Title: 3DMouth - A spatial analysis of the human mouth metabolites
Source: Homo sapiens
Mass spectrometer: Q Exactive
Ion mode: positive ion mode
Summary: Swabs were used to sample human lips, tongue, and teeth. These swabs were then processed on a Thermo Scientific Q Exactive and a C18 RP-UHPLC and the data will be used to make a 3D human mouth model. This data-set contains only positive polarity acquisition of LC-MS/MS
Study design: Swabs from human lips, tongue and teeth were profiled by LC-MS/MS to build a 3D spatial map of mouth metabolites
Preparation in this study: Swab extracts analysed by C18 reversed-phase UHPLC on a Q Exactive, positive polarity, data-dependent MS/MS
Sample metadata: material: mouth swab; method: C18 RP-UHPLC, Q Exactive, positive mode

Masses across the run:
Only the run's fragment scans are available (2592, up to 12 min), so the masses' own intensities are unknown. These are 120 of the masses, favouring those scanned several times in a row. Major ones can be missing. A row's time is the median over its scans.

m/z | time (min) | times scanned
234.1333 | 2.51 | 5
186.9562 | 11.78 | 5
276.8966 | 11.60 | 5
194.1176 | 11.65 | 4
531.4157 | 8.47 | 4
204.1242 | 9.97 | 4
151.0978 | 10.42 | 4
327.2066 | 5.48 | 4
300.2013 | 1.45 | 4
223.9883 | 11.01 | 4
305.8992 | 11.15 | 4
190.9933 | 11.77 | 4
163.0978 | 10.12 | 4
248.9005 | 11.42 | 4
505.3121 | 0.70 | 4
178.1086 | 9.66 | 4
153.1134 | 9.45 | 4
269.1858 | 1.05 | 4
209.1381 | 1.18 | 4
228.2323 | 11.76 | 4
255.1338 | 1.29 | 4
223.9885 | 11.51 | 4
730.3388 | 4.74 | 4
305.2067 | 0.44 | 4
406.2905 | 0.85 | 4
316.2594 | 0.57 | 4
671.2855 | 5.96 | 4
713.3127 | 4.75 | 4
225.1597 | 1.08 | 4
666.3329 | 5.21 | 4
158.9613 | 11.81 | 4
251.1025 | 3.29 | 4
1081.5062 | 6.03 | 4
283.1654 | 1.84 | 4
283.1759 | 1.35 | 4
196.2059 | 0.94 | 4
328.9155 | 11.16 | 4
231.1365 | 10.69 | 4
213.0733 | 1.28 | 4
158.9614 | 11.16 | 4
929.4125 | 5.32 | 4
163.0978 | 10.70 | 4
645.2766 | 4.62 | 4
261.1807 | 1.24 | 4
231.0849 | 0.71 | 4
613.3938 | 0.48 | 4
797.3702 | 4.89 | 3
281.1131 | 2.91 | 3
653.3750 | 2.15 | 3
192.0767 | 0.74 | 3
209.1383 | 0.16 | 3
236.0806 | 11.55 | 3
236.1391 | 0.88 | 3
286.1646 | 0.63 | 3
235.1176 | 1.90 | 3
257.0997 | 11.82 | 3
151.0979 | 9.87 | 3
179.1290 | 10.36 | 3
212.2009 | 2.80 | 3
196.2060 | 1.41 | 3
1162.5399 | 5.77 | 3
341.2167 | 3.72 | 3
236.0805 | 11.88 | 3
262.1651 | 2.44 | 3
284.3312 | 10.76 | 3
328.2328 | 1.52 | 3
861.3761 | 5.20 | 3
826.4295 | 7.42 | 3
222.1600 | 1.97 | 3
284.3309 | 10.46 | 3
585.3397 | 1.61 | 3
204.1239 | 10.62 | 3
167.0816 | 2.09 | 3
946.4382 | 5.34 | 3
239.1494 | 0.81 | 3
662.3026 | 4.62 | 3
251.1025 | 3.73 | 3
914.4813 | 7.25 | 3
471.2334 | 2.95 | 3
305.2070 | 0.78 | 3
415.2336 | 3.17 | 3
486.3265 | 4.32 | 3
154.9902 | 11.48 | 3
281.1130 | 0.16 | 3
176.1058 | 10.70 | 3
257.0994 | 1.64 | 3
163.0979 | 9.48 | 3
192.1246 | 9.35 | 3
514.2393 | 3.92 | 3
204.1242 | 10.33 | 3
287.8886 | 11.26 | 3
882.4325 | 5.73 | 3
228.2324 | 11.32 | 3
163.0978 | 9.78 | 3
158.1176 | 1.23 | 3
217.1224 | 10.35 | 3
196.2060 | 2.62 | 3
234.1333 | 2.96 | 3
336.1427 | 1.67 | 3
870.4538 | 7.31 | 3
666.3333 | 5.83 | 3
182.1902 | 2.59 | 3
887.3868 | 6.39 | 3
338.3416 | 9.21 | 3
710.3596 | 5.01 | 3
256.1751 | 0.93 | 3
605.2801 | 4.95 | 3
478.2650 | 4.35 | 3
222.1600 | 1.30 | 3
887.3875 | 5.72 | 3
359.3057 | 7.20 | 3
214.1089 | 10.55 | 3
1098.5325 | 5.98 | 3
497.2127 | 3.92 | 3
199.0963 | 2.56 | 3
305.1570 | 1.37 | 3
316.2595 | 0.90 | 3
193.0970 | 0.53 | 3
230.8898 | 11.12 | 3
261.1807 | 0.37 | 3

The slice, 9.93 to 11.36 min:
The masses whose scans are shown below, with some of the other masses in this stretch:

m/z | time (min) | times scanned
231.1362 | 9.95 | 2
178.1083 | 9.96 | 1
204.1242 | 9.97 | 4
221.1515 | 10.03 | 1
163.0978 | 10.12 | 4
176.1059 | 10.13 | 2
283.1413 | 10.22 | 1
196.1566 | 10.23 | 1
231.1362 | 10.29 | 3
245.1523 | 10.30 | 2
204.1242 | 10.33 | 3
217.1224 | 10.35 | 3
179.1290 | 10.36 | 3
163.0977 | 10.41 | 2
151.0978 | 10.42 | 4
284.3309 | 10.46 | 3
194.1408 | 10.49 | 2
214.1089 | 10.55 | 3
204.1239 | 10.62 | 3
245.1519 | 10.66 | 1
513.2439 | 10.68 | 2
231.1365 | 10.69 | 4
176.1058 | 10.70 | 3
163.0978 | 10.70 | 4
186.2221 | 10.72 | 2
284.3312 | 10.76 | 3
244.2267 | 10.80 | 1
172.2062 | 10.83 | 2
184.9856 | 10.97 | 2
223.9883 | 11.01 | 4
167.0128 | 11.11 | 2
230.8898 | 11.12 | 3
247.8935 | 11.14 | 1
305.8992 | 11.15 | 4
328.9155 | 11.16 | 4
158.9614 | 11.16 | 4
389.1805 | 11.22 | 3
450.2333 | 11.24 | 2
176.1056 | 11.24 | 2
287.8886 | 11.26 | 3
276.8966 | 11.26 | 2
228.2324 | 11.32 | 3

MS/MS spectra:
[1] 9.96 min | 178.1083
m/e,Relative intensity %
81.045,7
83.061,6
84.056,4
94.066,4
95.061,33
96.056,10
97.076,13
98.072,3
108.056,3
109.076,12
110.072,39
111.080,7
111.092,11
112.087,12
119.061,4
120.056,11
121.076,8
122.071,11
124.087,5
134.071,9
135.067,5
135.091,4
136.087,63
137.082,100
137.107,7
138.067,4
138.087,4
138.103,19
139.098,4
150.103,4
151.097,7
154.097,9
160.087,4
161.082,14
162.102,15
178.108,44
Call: The ion is C8H12N5+.
Peak formulas, by exact mass:
- 81.045 C4H5N2+ loss of C4H7N3
- 83.061 C4H7N2+ loss of C4H5N3
- 95.061 C5H7N2+ loss of C3H5N3
- 96.056 C4H6N3+ loss of C4H6N2
- 97.076 C5H9N2+ loss of C3H3N3
- 109.076 C6H9N2+ loss of C2H3N3
- 110.072 C5H8N3+ loss of C3H4N2
- 111.092 C6H11N2+ loss of C2HN3
- 112.087 C5H10N3+ loss of C3H2N2
- 119.061 C7H7N2+ loss of CH5N3
- 120.056 C6H6N3+ loss of C2H6N2
- 121.076 C7H9N2+ loss of CH3N3
- 122.071 C6H8N3+ loss of C2H4N2
- 124.087 C6H10N3+ loss of C2H2N2
- 134.071 C7H8N3+ loss of CH4N2
- 135.067 C6H7N4+ loss of C2H5N
- 136.087 C7H10N3+ loss of CH2N2
- 137.082 C6H9N4+ loss of C2H3N
- 138.103 C7H12N3+ loss of CN2
- 151.097 C7H11N4+ loss of HCN
- 161.082 C8H9N4+ loss of NH3
- 178.108 precursor

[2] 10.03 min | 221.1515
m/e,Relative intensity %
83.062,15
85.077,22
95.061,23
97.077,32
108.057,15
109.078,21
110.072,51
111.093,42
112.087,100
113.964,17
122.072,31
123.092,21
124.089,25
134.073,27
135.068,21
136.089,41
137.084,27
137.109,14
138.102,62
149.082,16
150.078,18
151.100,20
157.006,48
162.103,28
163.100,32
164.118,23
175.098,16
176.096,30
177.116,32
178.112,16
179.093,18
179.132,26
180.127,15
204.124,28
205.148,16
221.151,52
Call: Ion C10H17N6+, likely [M+H]+ of C10H16N6; structure open.
Peak formulas, by exact mass:
- 83.062 C4H7N2+
- 85.077 C4H9N2+
- 95.061 C5H7N2+
- 97.077 C5H9N2+
- 108.057 C5H6N3+
- 109.078 C6H9N2+
- 110.072 C5H8N3+
- 111.093 C6H11N2+
- 112.087 C5H10N3+
- 122.072 C6H8N3+ loss of C4H9N3
- 123.092 C7H11N2+ loss of C3H6N4
- 124.089 C6H10N3+ loss of C4H7N3
- 134.073 C7H8N3+ loss of C3H9N3
- 135.068 C6H7N4+ loss of C4H10N2
- 136.089 C7H10N3+ loss of C3H7N3
- 137.084 C6H9N4+ loss of C4H8N2
- 137.109 C8H13N2+ loss of C2H4N4
- 138.102 C7H12N3+ loss of C3H5N3
- 149.082 C7H9N4+ loss of C3H8N2
- 150.078 C6H8N5+ loss of C4H9N
- 151.100 C7H11N4+ loss of C3H6N2
- 162.103 C9H12N3+ loss of CH5N3
- 163.100 C8H11N4+ loss of C2H6N2
- 164.118 C9H14N3+ loss of CH3N3
- 175.098 C9H11N4+ loss of CH6N2
- 177.116 C9H13N4+ loss of CH4N2
- 204.124 C10H14N5+ loss of NH3
- 221.151 precursor

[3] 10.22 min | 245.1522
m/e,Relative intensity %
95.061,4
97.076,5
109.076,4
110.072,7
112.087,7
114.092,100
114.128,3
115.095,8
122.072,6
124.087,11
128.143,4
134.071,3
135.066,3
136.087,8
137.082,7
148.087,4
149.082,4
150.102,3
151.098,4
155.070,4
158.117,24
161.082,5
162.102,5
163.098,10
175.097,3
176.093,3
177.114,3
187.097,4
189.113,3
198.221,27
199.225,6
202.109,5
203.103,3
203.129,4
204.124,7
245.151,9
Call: The ion is C12H17N6+. Another ion of the same compound would help confirm this.
Peak formulas, by exact mass:
- 95.061 C5H7N2+
- 97.076 C5H9N2+
- 109.076 C6H9N2+
- 110.072 C5H8N3+
- 112.087 C5H10N3+
- 122.072 C6H8N3+
- 124.087 C6H10N3+
- 136.087 C7H10N3+
- 137.082 C6H9N4+
- 151.098 C7H11N4+ loss of C5H6N2
- 161.082 C8H9N4+ loss of C4H8N2
- 162.102 C9H12N3+ loss of C3H5N3
- 163.098 C8H11N4+ loss of C4H6N2
- 202.109 C10H12N5+ loss of C2H5N
- 204.124 C10H14N5+ loss of C2H3N
- 245.151 precursor

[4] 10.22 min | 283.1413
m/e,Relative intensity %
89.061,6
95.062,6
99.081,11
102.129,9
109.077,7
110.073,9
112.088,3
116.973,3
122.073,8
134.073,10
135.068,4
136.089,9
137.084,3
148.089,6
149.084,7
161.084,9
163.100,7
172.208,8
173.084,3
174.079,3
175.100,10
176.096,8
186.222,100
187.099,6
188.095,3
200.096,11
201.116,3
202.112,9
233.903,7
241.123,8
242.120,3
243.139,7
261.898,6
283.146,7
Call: Small ions: 109.077 C6H9N2+, 102.129 C6H16N+, 95.062 C5H7N2+, 89.061 C4H9O2+.

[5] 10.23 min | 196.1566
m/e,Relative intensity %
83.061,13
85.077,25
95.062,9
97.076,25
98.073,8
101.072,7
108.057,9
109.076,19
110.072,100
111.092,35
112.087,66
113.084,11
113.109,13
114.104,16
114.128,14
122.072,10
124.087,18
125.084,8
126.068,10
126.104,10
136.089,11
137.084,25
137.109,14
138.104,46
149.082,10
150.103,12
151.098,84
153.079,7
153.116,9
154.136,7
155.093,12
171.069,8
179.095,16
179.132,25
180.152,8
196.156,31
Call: Tentative composition C9H18N5+.
Peak formulas, by exact mass:
- 83.061 C4H7N2+
- 85.077 C4H9N2+
- 95.062 C5H7N2+
- 97.076 C5H9N2+ loss of C4H9N3
- 98.073 C4H8N3+ loss of C5H10N2
- 108.057 C5H6N3+ loss of C4H12N2
- 109.076 C6H9N2+ loss of C3H9N3
- 110.072 C5H8N3+ loss of C4H10N2
- 111.092 C6H11N2+ loss of C3H7N3
- 112.087 C5H10N3+ loss of C4H8N2
- 113.084 C4H9N4+ loss of C5H9N
- 113.109 C6H13N2+ loss of C3H5N3
- 114.104 C5H12N3+ loss of C4H6N2
- 114.128 C7H16N+ loss of C2H2N4
- 122.072 C6H8N3+ loss of C3H10N2
- 124.087 C6H10N3+ loss of C3H8N2
- 125.084 C5H9N4+ loss of C4H9N
- 126.104 C6H12N3+ loss of C3H6N2
- 136.089 C7H10N3+ loss of C2H8N2
- 137.084 C6H9N4+ loss of C3H9N
- 137.109 C8H13N2+ loss of CH5N3
- 138.104 C7H12N3+ loss of C2H6N2
- 150.103 C8H12N3+ loss of CH6N2
- 151.098 C7H11N4+ loss of C2H7N
- 153.116 C7H13N4+ loss of C2H5N
- 154.136 C8H16N3+ loss of CH2N2
- 179.132 C9H15N4+ loss of NH3
- 196.156 precursor

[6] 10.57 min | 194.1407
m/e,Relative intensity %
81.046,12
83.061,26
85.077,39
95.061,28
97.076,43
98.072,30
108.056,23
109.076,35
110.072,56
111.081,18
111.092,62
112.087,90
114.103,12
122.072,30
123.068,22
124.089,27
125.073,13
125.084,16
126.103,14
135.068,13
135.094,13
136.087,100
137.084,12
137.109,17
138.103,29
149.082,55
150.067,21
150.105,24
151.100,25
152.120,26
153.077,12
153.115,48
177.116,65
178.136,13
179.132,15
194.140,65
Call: The ion is C9H16N5+.
Peak formulas, by exact mass:
- 81.046 C4H5N2+
- 83.061 C4H7N2+
- 85.077 C4H9N2+
- 95.061 C5H7N2+ loss of C4H9N3
- 97.076 C5H9N2+ loss of C4H7N3
- 98.072 C4H8N3+ loss of C5H8N2
- 108.056 C5H6N3+ loss of C4H10N2
- 109.076 C6H9N2+ loss of C3H7N3
- 110.072 C5H8N3+ loss of C4H8N2
- 111.092 C6H11N2+ loss of C3H5N3
- 112.087 C5H10N3+ loss of C4H6N2
- 114.103 C5H12N3+ loss of C4H4N2
- 122.072 C6H8N3+ loss of C3H8N2
- 123.068 C5H7N4+ loss of C4H9N
- 124.089 C6H10N3+ loss of C3H6N2
- 125.084 C5H9N4+ loss of C4H7N
- 126.103 C6H12N3+ loss of C3H4N2
- 135.068 C6H7N4+ loss of C3H9N
- 135.094 C8H11N2+ loss of CH5N3
- 136.087 C7H10N3+ loss of C2H6N2
- 137.084 C6H9N4+ loss of C3H7N
- 137.109 C8H13N2+ loss of CH3N3
- 138.103 C7H12N3+ loss of C2H4N2
- 149.082 C7H9N4+ loss of C2H7N
- 150.105 C8H12N3+ loss of CH4N2
- 151.100 C7H11N4+ loss of C2H5N
- 152.120 C8H14N3+ loss of CH2N2
- 153.115 C7H13N4+ loss of C2H3N
- 177.116 C9H13N4+ loss of NH3
- 194.140 precursor

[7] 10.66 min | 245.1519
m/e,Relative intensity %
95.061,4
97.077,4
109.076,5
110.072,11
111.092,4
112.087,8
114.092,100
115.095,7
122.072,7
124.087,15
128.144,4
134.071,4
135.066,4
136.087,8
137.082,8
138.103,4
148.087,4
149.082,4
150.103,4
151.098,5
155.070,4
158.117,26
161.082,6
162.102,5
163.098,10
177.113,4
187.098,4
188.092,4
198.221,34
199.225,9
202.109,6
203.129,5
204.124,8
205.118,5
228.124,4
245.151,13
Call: The ion is C12H17N6+. Another ion of the same compound would help confirm this.
Peak formulas, by exact mass:
- 95.061 C5H7N2+
- 109.076 C6H9N2+
- 110.072 C5H8N3+
- 112.087 C5H10N3+
- 122.072 C6H8N3+
- 124.087 C6H10N3+
- 135.066 C6H7N4+
- 136.087 C7H10N3+
- 137.082 C6H9N4+
- 138.103 C7H12N3+
- 148.087 C8H10N3+ loss of C4H7N3
- 151.098 C7H11N4+ loss of C5H6N2
- 161.082 C8H9N4+ loss of C4H8N2
- 162.102 C9H12N3+ loss of C3H5N3
- 163.098 C8H11N4+ loss of C4H6N2
- 187.098 C10H11N4+ loss of C2H6N2
- 202.109 C10H12N5+ loss of C2H5N
- 203.129 C11H15N4+ loss of CH2N2
- 204.124 C10H14N5+ loss of C2H3N
- 205.118 C9H13N6+ loss of C3H4
- 245.151 precursor

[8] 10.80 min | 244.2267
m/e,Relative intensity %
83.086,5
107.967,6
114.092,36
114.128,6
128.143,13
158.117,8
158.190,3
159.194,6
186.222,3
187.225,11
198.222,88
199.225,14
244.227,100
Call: Ion C14H30NO2+, likely [M+H]+ of C14H29NO2; structure open.
Peak formulas, by exact mass:
- 83.086 C6H11+
- 114.092 C6H12NO+
- 114.128 C7H16N+
- 128.143 C8H18N+
- 158.117 C8H16NO2+ loss of C6H14
- 198.222 C13H28N+ loss of CH2O2
- 244.227 precursor
Chance of each structure for C14H29NO2 [M+H]+:
- CCCCCCCCNC(C(=O)O)C(C)CC: 0.09
- CCCCCCNC(CCCCCC)C(=O)O (in silico): 0.03
- something else: 0.88

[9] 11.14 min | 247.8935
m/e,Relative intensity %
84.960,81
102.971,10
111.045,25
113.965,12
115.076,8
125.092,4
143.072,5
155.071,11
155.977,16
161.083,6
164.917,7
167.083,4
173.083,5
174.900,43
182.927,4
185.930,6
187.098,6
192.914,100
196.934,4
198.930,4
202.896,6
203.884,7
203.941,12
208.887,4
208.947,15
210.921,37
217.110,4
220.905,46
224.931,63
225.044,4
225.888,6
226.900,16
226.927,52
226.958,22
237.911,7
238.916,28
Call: Likely inorganic or metal-containing ion.

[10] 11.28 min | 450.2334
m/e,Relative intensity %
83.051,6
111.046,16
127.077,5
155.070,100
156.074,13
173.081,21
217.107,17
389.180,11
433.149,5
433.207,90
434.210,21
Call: [M+NH4]+ of C20H32O10, probably 1,4,7,14,17,20-hexaoxacyclohexacosane-8,13,21,26-tetrone, O=C1CCCCC(=O)OCCOCCOC(=O)CCCCC(=O)OCCOCCO1.
Peak formulas, by exact mass:
- 83.051 C5H7O+
- 111.046 C6H7O2+
- 127.077 C7H11O2+
- 173.081 C8H13O4+
- 217.107 C10H17O5+
- 389.180 C18H29O9+ loss of C2H7NO
- 433.207 C20H33O10+ loss of NH3
Chance of each structure for C20H32O10 [M+NH4]+:
- 1,4,7,14,17,20-hexaoxacyclohexacosane-8,13,21,26-tetrone, O=C1CCCCC(=O)OCCOCCOC(=O)CCCCC(=O)OCCOCCO1: 0.74
- something else: 0.26

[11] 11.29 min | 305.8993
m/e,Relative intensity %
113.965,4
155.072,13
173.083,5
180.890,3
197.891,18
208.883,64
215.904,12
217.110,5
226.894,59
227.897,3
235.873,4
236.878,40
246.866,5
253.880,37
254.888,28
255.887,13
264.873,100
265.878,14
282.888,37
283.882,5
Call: Likely inorganic or metal-containing ion.

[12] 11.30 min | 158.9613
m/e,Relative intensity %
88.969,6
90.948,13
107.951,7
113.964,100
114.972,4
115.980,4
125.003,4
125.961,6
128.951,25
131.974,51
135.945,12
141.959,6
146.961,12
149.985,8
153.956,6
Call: Likely salt cluster ion.

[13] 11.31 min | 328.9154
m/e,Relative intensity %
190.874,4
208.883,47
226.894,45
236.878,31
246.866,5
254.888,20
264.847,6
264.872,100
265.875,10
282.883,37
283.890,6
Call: Likely inorganic or metal-containing ion.

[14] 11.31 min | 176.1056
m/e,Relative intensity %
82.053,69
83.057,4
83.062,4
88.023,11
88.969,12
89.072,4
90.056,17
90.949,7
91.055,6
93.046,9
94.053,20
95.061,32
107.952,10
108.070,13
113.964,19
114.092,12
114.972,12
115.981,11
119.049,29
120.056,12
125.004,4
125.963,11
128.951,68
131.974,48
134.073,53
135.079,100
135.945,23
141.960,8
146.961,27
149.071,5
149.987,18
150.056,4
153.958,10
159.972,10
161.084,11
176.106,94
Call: Tentative composition C11H14NO+. This spectrum alone may not be enough to confirm it. Some main peaks are unassigned, so the spectrum may be mixed.

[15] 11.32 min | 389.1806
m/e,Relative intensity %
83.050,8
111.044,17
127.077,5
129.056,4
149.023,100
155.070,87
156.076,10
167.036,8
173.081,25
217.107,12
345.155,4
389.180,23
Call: [M+H]+ of C18H28O9; best candidate, uncertain: 1,4,7,14,17-pentaoxacyclotricosane-8,13,18,23-tetrone, O=C1CCCCC(=O)OCCOC(=O)CCCCC(=O)OCCOCCO1.
Peak formulas, by exact mass:
- 83.050 C5H7O+
- 111.044 C6H7O2+
- 127.077 C7H11O2+
- 129.056 C6H9O3+
- 149.023 C8H5O3+
- 167.036 C8H7O4+
- 173.081 C8H13O4+
- 217.107 C10H17O5+
- 345.155 C16H25O8+ loss of C2H4O
- 389.180 precursor
Chance of each structure for C18H28O9 [M+H]+:
- 1,4,7,14,17-pentaoxacyclotricosane-8,13,18,23-tetrone, O=C1CCCCC(=O)OCCOC(=O)CCCCC(=O)OCCOCCO1: 0.65
- something else: 0.35

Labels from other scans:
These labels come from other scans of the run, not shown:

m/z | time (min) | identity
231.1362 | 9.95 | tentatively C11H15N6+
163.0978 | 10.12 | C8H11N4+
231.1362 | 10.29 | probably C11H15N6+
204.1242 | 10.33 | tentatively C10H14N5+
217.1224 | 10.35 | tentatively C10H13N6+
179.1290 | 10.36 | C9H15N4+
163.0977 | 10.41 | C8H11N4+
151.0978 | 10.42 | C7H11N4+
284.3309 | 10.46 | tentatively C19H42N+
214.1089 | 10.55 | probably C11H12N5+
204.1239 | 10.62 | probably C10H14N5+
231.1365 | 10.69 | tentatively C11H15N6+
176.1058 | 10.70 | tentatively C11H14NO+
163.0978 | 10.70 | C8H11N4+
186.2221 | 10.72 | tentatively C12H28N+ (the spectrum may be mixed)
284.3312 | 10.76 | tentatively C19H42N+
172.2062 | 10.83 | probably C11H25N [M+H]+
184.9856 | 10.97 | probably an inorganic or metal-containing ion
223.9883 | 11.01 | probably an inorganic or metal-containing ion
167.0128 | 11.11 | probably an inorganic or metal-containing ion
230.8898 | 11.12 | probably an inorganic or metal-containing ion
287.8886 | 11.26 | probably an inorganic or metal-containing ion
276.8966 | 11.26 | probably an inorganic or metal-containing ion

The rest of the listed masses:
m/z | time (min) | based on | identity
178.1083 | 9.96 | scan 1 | C8H12N5+
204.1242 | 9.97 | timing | probably [M+H-NH3]+ of the molecule that gives 221.1515 (C10H16N6)
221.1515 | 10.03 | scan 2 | probably C10H16N6 [M+H]+
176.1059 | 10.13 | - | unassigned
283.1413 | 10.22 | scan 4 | unassigned
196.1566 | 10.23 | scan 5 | tentatively C9H18N5+
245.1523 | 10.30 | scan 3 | probably C12H17N6+
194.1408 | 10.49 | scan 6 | C9H16N5+
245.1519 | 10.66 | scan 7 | probably C12H17N6+
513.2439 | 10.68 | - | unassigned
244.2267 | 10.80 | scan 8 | probably C14H29NO2 [M+H]+
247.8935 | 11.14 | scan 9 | probably an inorganic or metal-containing ion
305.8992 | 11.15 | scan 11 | probably an inorganic or metal-containing ion
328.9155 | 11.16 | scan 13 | probably an inorganic or metal-containing ion
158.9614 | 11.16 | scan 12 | probably a salt cluster ion
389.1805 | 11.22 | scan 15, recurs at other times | tentatively 1,4,7,14,17-pentaoxacyclotricosane-8,13,18,23-tetrone, C18H28O9 [M+H]+, usually a lab contaminant (perhaps background, or a peak's tail)
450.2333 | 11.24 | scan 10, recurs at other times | likely 1,4,7,14,17,20-hexaoxacyclohexacosane-8,13,21,26-tetrone, C20H32O10 [M+NH4]+, usually a lab contaminant (perhaps background, or a peak's tail)
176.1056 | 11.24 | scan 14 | tentatively C11H14NO+ (the spectrum may be mixed)
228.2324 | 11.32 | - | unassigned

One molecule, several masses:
- At 10.03 min, 2 masses probably come from one molecule, C10H16N6: 221.1515 [M+H]+ and 204.1242 [M+H-NH3]+.